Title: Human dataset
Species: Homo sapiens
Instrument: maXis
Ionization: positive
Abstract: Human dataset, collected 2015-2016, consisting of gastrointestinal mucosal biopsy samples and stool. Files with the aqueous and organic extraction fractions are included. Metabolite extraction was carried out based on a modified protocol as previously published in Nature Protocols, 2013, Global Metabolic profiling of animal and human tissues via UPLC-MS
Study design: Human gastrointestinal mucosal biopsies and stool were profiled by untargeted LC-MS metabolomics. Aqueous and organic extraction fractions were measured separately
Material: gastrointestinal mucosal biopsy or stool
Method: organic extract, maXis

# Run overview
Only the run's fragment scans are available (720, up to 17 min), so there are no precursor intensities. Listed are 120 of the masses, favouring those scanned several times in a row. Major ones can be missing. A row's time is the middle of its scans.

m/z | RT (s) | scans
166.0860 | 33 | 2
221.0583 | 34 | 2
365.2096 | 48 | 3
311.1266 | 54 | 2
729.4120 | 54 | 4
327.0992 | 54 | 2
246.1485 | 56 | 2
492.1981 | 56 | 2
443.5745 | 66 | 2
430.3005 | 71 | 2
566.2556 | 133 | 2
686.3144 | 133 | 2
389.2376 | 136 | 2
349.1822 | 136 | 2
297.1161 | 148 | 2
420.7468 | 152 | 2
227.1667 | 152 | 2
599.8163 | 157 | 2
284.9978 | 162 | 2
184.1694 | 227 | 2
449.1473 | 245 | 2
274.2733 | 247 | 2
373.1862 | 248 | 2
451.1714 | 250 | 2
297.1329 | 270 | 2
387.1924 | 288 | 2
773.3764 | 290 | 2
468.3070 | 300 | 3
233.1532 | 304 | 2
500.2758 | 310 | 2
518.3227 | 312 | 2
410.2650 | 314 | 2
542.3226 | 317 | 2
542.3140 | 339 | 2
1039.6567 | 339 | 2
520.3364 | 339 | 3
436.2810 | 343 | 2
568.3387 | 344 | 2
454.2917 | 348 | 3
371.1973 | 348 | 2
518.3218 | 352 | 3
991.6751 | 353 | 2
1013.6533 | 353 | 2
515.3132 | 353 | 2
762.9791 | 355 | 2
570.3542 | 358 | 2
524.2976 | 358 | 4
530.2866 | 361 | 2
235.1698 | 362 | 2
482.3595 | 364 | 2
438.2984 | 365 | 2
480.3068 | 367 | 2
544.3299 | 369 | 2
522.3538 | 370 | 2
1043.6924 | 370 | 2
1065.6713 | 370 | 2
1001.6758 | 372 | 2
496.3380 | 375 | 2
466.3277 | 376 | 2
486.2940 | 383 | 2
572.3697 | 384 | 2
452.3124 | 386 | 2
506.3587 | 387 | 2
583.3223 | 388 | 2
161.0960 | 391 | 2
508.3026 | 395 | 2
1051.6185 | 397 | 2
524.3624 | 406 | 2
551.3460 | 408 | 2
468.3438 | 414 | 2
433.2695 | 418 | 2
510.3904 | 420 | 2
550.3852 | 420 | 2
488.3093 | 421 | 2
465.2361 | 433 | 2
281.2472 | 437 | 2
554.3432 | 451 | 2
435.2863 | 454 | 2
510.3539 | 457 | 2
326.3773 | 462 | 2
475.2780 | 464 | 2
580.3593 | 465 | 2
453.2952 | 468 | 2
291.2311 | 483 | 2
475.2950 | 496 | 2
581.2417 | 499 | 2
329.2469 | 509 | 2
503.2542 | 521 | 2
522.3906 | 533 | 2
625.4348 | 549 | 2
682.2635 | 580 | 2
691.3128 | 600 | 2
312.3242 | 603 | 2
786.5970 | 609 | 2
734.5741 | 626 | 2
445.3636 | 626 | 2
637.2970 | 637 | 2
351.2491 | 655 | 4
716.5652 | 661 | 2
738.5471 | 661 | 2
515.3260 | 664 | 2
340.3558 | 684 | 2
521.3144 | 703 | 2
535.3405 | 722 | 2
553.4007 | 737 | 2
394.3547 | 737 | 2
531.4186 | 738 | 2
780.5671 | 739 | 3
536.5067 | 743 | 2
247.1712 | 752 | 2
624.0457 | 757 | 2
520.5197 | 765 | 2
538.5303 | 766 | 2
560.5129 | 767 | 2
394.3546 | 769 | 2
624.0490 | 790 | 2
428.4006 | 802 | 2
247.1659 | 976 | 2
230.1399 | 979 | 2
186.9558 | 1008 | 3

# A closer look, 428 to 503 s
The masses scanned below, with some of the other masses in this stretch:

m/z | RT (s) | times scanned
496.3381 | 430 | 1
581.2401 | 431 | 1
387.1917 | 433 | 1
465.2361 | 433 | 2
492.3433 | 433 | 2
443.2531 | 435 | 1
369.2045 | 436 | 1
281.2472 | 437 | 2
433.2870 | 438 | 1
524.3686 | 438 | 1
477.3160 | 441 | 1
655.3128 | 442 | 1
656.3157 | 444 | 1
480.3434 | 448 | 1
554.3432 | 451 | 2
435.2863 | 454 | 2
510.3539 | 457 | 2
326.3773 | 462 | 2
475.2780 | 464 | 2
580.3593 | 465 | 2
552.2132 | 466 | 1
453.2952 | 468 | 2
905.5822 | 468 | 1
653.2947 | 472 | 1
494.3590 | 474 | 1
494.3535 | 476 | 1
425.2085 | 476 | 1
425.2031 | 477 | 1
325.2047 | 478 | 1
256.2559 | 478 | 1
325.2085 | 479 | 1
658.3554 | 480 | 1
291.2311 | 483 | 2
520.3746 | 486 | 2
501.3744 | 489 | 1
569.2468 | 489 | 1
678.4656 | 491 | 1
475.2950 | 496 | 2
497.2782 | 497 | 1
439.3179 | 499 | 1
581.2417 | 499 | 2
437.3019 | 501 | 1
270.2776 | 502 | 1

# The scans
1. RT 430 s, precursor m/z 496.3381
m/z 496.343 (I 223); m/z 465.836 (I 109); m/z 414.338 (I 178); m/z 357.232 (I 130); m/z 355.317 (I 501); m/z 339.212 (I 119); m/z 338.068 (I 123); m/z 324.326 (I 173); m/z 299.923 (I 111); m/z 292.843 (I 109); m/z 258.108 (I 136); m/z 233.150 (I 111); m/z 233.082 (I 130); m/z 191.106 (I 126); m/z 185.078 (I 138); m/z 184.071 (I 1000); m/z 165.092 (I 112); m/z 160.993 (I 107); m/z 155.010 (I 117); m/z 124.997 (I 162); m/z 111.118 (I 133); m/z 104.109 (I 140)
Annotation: Best ion formula, uncertain: C24H51NO7P+. This scan alone may not settle the call.

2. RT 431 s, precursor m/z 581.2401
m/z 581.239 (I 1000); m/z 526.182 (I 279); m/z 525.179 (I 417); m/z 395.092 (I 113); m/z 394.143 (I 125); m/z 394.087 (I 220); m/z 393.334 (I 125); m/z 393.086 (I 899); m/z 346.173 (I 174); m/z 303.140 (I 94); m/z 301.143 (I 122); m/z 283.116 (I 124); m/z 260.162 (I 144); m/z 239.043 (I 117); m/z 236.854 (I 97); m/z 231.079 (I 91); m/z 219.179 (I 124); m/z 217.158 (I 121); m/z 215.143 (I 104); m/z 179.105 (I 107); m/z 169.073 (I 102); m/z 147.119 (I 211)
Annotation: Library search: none. No confident formula. Neutral losses: C4H8 to 525.179.

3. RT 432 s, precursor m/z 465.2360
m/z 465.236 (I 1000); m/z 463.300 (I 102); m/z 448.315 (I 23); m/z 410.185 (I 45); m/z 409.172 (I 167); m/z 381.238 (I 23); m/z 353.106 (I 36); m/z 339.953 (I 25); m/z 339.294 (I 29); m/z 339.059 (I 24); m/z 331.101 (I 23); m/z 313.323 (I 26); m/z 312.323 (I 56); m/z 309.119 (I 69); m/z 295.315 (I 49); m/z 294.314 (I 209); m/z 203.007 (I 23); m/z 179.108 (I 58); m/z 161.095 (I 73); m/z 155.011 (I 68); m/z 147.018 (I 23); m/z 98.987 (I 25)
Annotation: Best ion formula, uncertain: C25H34N2NaO5+. Another ion of the same compound would help confirm this.

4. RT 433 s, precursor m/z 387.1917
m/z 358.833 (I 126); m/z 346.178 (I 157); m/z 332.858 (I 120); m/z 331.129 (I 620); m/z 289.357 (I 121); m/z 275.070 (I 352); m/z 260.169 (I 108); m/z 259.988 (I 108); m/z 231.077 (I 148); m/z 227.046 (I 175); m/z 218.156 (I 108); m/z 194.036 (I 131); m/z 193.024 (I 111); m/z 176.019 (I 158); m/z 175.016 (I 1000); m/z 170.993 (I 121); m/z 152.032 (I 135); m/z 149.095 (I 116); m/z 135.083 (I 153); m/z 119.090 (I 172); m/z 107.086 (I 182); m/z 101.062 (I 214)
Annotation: Best ion formula, uncertain: C21H27N2O5+. This scan alone may not settle the call. Some main peaks are unassigned, so the spectrum may be mixed.

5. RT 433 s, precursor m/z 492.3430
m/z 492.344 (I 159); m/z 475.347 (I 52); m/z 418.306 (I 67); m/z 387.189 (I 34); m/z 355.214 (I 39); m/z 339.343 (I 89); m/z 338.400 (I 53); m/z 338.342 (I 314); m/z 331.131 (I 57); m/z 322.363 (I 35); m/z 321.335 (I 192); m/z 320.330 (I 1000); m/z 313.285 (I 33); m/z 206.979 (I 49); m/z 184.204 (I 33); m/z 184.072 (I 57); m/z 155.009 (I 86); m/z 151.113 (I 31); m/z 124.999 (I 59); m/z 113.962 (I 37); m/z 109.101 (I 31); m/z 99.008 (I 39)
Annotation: Probably LPE O-20:2, C25H50NO6P, as [M+H]+. (p = 0.81).
Peaks:
  m/z 492.344 C25H51NO6P+ (precursor)
  m/z 418.306 C22H45NO4P+
  m/z 338.342 C22H44NO+
  m/z 320.330 C22H42N+
  m/z 184.072 C5H15NO4P+

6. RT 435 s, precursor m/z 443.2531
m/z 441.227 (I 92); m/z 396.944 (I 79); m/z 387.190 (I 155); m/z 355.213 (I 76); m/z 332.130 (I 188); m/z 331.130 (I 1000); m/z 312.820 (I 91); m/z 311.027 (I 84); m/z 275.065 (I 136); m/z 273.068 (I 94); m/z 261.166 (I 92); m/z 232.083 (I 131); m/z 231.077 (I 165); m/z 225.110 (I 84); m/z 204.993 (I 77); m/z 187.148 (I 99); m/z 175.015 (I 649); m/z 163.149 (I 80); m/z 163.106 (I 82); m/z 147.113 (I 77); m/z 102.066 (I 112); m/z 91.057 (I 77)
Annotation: Ion formula C25H35N2O5+; adduct and structure open. (p = 0.92).
Peaks:
  m/z 387.190 C21H27N2O5+
  m/z 331.130 C17H19N2O5+
  m/z 275.065 C13H11N2O5+
  m/z 232.083 C12H12N2O3+•
  m/z 231.077 C12H11N2O3+
  m/z 187.148 C14H19+
  m/z 147.113 C6H15N2O2+

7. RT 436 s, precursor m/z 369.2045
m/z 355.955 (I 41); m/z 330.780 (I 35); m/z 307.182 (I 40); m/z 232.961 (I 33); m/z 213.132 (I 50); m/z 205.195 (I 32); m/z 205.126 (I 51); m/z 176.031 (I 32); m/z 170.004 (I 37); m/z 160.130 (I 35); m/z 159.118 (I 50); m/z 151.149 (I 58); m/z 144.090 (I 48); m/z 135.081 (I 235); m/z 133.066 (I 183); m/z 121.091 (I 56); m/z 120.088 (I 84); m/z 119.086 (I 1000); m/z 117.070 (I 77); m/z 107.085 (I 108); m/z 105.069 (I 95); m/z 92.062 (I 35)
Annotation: Best ion formula, uncertain: C23H29O4+. This scan alone may not settle the call. (p = 0.86).
Peaks:
  m/z 151.149 C11H19+
  m/z 135.081 C9H11O+
  m/z 119.086 C9H11+
  m/z 117.070 C9H9+
  m/z 107.085 C8H11+
  m/z 105.069 C8H9+

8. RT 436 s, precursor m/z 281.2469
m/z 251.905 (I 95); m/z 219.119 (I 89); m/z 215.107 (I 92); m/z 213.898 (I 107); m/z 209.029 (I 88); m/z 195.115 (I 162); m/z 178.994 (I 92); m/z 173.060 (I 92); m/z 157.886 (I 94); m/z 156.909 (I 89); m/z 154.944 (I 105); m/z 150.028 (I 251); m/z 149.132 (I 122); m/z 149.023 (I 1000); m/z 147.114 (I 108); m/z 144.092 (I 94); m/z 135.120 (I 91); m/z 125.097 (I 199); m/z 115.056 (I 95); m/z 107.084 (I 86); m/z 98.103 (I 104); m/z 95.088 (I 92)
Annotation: Best ion formula, uncertain: C18H33O2+. Some main peaks are unassigned, so the spectrum may be mixed.

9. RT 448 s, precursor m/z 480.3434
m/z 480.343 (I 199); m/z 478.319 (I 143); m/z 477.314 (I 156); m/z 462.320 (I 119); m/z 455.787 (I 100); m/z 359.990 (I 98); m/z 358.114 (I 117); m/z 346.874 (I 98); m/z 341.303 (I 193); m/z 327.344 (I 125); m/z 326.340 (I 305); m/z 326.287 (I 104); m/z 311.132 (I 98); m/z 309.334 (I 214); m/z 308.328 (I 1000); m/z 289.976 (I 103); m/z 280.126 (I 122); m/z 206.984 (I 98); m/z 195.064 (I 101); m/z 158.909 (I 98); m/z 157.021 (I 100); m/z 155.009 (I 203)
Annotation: Best ion formula, uncertain: C24H51NO6P+.

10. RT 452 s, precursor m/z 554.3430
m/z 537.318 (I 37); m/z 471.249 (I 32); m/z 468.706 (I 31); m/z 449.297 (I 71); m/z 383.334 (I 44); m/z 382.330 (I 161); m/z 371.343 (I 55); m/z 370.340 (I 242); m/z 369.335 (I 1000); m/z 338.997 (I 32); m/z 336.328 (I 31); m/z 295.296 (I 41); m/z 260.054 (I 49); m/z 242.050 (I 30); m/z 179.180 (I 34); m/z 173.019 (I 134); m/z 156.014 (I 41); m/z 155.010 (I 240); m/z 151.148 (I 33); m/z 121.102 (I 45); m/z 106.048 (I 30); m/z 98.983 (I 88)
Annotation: Probably LPS 20:0, C26H52NO9P, as [M+H]+. (p = 0.74).
Peaks:
  m/z 382.330 C23H44NO3+
  m/z 369.335 C23H45O3+
  m/z 155.010 C3H8O5P+
  m/z 121.102 C9H13+

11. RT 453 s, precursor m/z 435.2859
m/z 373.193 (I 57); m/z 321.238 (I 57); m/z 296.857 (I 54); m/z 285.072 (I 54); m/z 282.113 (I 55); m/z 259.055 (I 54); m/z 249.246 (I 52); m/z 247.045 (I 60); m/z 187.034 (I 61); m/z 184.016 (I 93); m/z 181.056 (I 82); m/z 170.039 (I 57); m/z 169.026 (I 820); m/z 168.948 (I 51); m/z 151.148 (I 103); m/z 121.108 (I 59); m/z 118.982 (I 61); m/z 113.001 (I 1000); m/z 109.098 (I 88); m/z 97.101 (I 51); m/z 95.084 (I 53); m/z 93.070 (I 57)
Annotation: Best ion formula, uncertain: C22H44O6P+. (p = 0.59).
Peaks:
  m/z 169.026 C4H10O5P+
  m/z 151.148 C11H19+
  m/z 113.001 CH6O4P+
  m/z 97.101 C7H13+
  m/z 93.070 C7H9+
Ranked candidates:
  CCCCCCCCCCCCCCCCCC(=O)OCC(O)COP(=O)(O)OC as [M+H-H2O]+ 0.23
  (4-octadecanoyloxy-3-oxobutyl)phosphonic acid, CCCCCCCCCCCCCCCCCC(=O)OCC(=O)CCP(=O)(O)O as [M+H]+ 0.05
  none of these 0.72

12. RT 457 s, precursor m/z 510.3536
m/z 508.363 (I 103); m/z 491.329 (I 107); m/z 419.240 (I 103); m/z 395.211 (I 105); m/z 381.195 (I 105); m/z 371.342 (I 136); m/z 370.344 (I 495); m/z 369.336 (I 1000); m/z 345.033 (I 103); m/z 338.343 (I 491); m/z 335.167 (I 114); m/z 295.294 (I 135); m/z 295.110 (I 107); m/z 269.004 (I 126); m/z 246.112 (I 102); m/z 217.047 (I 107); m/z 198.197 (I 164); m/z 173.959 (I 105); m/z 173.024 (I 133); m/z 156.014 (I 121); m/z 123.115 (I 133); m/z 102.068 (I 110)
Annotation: Best ion formula, uncertain: C25H53NO7P+. (p = 0.86). Likely class: Glycerophospholipids.
Peaks:
  m/z 369.336 C23H45O3+
  m/z 338.343 C22H44NO+
  m/z 217.047 C5H14O7P+

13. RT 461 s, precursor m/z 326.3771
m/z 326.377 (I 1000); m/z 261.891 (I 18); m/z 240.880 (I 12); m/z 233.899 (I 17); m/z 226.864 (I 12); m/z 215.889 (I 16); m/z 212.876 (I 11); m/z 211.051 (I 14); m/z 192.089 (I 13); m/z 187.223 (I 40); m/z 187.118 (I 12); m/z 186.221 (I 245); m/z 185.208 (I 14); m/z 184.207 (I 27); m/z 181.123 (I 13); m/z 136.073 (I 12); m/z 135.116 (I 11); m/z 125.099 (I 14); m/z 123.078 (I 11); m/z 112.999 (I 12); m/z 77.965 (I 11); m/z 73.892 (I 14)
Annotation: [M]+ of C22H48N; a weak lead is Didecyl-dimethylammonium, CCCCCCCCCC[N+](C)(C)CCCCCCCCCC or something close to it. (p = 0.58). Likely class: Organonitrogen compounds.
Peaks:
  m/z 326.377 C22H48N+ (precursor)
  m/z 186.221 C12H28N+
  m/z 184.207 C12H26N+

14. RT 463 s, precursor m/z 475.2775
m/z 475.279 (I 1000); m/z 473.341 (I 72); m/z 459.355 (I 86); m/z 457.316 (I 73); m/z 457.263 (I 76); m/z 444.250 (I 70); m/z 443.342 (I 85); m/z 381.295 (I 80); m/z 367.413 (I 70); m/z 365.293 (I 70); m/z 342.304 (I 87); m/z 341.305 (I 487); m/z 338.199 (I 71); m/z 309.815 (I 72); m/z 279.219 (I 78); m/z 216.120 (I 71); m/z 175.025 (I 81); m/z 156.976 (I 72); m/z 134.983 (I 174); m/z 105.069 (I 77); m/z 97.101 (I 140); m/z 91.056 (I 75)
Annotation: Ion formula C22H45NaO7P+; adduct and structure open. This scan alone may not settle the call.

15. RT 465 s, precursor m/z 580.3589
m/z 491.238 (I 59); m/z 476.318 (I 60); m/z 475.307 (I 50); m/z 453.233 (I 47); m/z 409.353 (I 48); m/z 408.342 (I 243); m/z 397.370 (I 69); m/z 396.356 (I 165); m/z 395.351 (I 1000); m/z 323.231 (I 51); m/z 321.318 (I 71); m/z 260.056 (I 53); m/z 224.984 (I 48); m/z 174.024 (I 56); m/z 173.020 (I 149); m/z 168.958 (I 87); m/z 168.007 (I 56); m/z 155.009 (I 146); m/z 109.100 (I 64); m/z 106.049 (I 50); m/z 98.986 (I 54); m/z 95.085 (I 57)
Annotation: Ion formula C28H55NO9P+; adduct and structure open. (p = 0.99). Likely class: Glycerophospholipids.
Peaks:
  m/z 475.307 C28H43O6+
  m/z 395.351 C25H47O3+
  m/z 168.007 C3H7NO5P+
  m/z 155.009 C3H8O5P+
  m/z 95.085 C7H11+

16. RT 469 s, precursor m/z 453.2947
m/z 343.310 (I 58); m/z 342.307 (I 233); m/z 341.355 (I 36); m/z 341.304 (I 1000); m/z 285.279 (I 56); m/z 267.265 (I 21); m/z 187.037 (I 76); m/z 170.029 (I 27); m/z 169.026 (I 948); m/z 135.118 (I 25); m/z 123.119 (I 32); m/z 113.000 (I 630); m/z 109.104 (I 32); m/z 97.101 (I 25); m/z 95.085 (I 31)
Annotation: [M+H]+ of C22H45O7P; a weak lead is CCCCCCCCCCCCCCCCCC(=O)OCC(O)COP(=O)(O)OC or something close to it. (p = 0.53). Likely class: Glycerophospholipids.
Peaks:
  m/z 341.304 C21H41O3+
  m/z 285.279 C18H37O2+
  m/z 187.037 C4H12O6P+
  m/z 169.026 C4H10O5P+
  m/z 113.000 CH6O4P+
Ranked candidates for C22H45O7P [M+H]+:
  CCCCCCCCCCCCCCCCCC(=O)OCC(O)COP(=O)(O)OC 0.39
  CCCCCCCCCCCCCCCCCC(=O)OC(CO)COP(=O)(O)OC (in silico) 0.03
  none of these 0.58

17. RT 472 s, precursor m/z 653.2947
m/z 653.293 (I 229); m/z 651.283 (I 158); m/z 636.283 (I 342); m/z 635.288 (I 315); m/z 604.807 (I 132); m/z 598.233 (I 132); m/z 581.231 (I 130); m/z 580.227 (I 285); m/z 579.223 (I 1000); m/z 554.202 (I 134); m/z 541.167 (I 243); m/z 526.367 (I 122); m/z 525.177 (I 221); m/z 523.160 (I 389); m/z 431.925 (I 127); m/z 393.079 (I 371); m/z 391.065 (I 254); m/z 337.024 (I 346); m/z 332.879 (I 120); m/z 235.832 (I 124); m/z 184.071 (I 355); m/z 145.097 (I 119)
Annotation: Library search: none. No confident formula. Neutral losses: H2O to 635.288. By mass alone: 145.097 C6H13N2O2+.

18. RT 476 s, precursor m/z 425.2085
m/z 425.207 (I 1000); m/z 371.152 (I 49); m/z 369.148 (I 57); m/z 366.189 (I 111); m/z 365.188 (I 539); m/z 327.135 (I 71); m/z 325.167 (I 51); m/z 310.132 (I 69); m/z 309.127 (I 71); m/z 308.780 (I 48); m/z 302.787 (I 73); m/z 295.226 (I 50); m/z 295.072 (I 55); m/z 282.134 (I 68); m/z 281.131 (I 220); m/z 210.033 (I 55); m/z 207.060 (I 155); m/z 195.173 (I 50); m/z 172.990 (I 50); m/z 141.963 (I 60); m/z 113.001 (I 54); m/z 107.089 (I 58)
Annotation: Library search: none. No confident formula. Neutral losses: C4H8 to 369.148, C2H4O2 to 365.188.

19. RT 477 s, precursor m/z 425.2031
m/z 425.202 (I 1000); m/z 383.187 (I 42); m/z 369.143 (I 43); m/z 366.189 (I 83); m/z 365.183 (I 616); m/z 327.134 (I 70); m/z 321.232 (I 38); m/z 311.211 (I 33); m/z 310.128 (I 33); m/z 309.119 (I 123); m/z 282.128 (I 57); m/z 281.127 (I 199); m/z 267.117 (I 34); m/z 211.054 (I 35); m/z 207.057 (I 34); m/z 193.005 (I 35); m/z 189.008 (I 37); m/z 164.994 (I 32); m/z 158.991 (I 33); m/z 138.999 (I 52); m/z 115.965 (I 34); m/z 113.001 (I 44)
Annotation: Best ion formula, uncertain: C22H30N2NaO5+. (p = 0.68).
Peaks:
  m/z 425.202 C22H30N2NaO5+ (precursor)
  m/z 369.143 C18H22N2NaO5+
  m/z 365.183 C20H26N2NaO3+
  m/z 311.211 C20H27N2O+
  m/z 309.119 C16H18N2NaO3+
  m/z 267.117 C21H15+

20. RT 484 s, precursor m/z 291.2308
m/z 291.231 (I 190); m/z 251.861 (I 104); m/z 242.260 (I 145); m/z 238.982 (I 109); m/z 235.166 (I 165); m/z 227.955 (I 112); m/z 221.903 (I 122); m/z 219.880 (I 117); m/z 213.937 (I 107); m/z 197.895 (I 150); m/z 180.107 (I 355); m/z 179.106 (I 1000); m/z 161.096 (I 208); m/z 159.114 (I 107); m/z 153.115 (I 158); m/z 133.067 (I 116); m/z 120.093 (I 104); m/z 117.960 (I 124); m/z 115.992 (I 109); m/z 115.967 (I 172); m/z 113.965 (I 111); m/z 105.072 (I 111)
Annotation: Ion formula C19H31O2+; adduct and structure open. Some main peaks are unassigned, so the spectrum may be mixed.

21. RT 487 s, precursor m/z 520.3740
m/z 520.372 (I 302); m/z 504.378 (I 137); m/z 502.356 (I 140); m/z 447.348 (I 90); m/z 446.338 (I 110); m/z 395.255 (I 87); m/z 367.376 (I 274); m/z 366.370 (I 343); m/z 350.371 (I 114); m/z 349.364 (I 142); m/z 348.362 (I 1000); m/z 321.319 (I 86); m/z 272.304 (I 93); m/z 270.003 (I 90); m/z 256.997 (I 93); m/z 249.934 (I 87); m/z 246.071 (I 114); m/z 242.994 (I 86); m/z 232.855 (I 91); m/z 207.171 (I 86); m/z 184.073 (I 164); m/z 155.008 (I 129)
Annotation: Best ion formula, uncertain: C27H55NO6P+.

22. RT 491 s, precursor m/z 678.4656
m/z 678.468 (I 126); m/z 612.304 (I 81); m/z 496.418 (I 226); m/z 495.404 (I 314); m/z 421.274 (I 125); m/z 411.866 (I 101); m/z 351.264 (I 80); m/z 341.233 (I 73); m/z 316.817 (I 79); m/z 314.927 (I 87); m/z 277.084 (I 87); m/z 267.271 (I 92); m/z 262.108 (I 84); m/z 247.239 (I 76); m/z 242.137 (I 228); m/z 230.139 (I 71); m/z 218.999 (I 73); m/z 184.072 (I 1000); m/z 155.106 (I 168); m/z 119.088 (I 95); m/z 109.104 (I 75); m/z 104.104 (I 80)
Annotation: Tentatively the lipid PC 27:1;O (C35H68NO9P, [M+H]+). This scan alone may not settle the call. (p = 0.66).
Peaks:
  m/z 678.468 C35H69NO9P+ (precursor)
  m/z 495.404 C30H55O5+
  m/z 351.264 C18H40O4P+
  m/z 341.233 C19H33O5+
  m/z 262.108 C14H16NO4+
  m/z 230.139 C11H20NO4+
  m/z 184.072 C5H15NO4P+
  m/z 155.106 C9H15O2+

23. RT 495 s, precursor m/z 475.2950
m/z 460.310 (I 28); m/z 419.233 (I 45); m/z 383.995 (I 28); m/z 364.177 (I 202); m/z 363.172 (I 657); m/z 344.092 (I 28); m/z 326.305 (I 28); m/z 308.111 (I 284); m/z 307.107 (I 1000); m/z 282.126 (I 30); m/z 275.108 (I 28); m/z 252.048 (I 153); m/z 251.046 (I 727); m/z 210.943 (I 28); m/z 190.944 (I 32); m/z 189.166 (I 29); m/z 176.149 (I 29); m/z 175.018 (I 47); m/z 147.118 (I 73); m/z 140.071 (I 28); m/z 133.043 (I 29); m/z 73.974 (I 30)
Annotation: Likely formula C28H43O4P ([M+H]+, ion C28H44O4P+). (p = 0.87). Likely class: Organic phosphoric acids and derivatives.
Peaks:
  m/z 419.233 C24H36O4P+
  m/z 363.172 C20H28O4P+
  m/z 307.107 C16H20O4P+
  m/z 251.046 C12H12O4P+

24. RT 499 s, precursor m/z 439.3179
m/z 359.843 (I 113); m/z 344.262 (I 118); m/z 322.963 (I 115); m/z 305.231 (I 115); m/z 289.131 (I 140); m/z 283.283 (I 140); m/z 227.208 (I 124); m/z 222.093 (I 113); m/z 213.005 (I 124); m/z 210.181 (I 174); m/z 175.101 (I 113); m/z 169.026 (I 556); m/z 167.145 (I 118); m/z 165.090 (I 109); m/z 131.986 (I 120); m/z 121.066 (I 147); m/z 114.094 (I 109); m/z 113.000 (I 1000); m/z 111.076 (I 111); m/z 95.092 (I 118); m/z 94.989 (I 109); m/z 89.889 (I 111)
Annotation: Best ion formula, uncertain: C22H48O6P+.

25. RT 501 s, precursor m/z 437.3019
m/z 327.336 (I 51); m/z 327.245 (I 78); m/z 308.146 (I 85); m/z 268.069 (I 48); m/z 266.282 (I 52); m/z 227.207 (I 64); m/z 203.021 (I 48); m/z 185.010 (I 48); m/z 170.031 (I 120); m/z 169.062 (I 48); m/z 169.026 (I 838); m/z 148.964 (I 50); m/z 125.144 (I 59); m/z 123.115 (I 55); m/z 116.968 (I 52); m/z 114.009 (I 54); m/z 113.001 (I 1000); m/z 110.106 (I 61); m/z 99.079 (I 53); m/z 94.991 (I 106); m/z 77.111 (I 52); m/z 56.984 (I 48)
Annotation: Best ion formula, uncertain: C27H42NaO3+. Another ion of the same compound would help confirm this.

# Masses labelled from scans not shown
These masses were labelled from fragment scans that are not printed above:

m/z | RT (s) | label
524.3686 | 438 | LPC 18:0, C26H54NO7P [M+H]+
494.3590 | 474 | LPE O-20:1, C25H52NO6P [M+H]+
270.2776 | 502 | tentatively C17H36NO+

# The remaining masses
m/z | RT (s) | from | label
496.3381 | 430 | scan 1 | tentatively C24H51NO7P+
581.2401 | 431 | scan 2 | unknown
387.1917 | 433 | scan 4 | tentatively C21H27N2O5+ (the spectrum may be mixed)
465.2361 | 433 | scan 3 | tentatively C25H34N2NaO5+
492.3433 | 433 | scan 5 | likely LPE O-20:2, C25H50NO6P [M+H]+
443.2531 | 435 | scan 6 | C25H35N2O5+
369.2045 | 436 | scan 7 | tentatively C23H29O4+
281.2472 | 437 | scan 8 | tentatively C18H33O2+ (the spectrum may be mixed)
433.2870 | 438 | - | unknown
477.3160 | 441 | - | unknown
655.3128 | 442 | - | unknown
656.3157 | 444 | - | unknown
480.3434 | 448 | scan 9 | tentatively C24H51NO6P+
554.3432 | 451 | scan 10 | likely LPS 20:0, C26H52NO9P [M+H]+
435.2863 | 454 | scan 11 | tentatively C22H44O6P+
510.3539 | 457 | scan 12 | tentatively C25H53NO7P+
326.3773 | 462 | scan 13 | tentatively Didecyl-dimethylammonium or an isomer, C22H48N [M]+, usually a lab contaminant
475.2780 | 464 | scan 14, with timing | probably [M+Na]+ of the molecule that gives 453.2952 (tentatively CCCCCCCCCCCCCCCCCC(=O)OCC(O)COP(=O)(O)OC or an isomer)
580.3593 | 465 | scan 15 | C28H55NO9P+
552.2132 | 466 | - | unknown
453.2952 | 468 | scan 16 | tentatively CCCCCCCCCCCCCCCCCC(=O)OCC(O)COP(=O)(O)OC or an isomer, C22H45O7P [M+H]+
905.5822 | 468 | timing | probably [2M+H]+ of the molecule that gives 453.2952 (tentatively CCCCCCCCCCCCCCCCCC(=O)OCC(O)COP(=O)(O)OC or an isomer)
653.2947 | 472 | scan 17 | unknown
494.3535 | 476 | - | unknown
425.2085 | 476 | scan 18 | unknown
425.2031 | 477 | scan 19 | tentatively C22H30N2NaO5+
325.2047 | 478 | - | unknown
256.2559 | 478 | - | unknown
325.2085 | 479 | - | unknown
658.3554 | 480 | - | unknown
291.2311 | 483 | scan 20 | probably C19H31O2+ (the spectrum may be mixed)
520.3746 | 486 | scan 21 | tentatively C27H55NO6P+
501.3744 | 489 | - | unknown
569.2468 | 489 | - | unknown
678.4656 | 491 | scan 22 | tentatively PC 27:1;O, C35H68NO9P [M+H]+
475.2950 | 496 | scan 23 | probably C28H43O4P [M+H]+
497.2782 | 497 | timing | probably [M+Na]+ of the molecule that gives 475.2950 (C28H43O4P)
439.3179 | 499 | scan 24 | tentatively C22H48O6P+
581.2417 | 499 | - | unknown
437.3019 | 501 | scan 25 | tentatively C27H42NaO3+

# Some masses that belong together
- At 468 s, 3 masses probably come from one molecule, tentatively CCCCCCCCCCCCCCCCCC(=O)OCC(O)COP(=O)(O)OC or an isomer (C22H45O7P): 453.2952 [M+H]+, 475.2780 [M+Na]+ and 905.5822 [2M+H]+.
- At 496 s, 2 masses probably come from one molecule, C28H43O4P: 475.2950 [M+H]+ and 497.2782 [M+Na]+.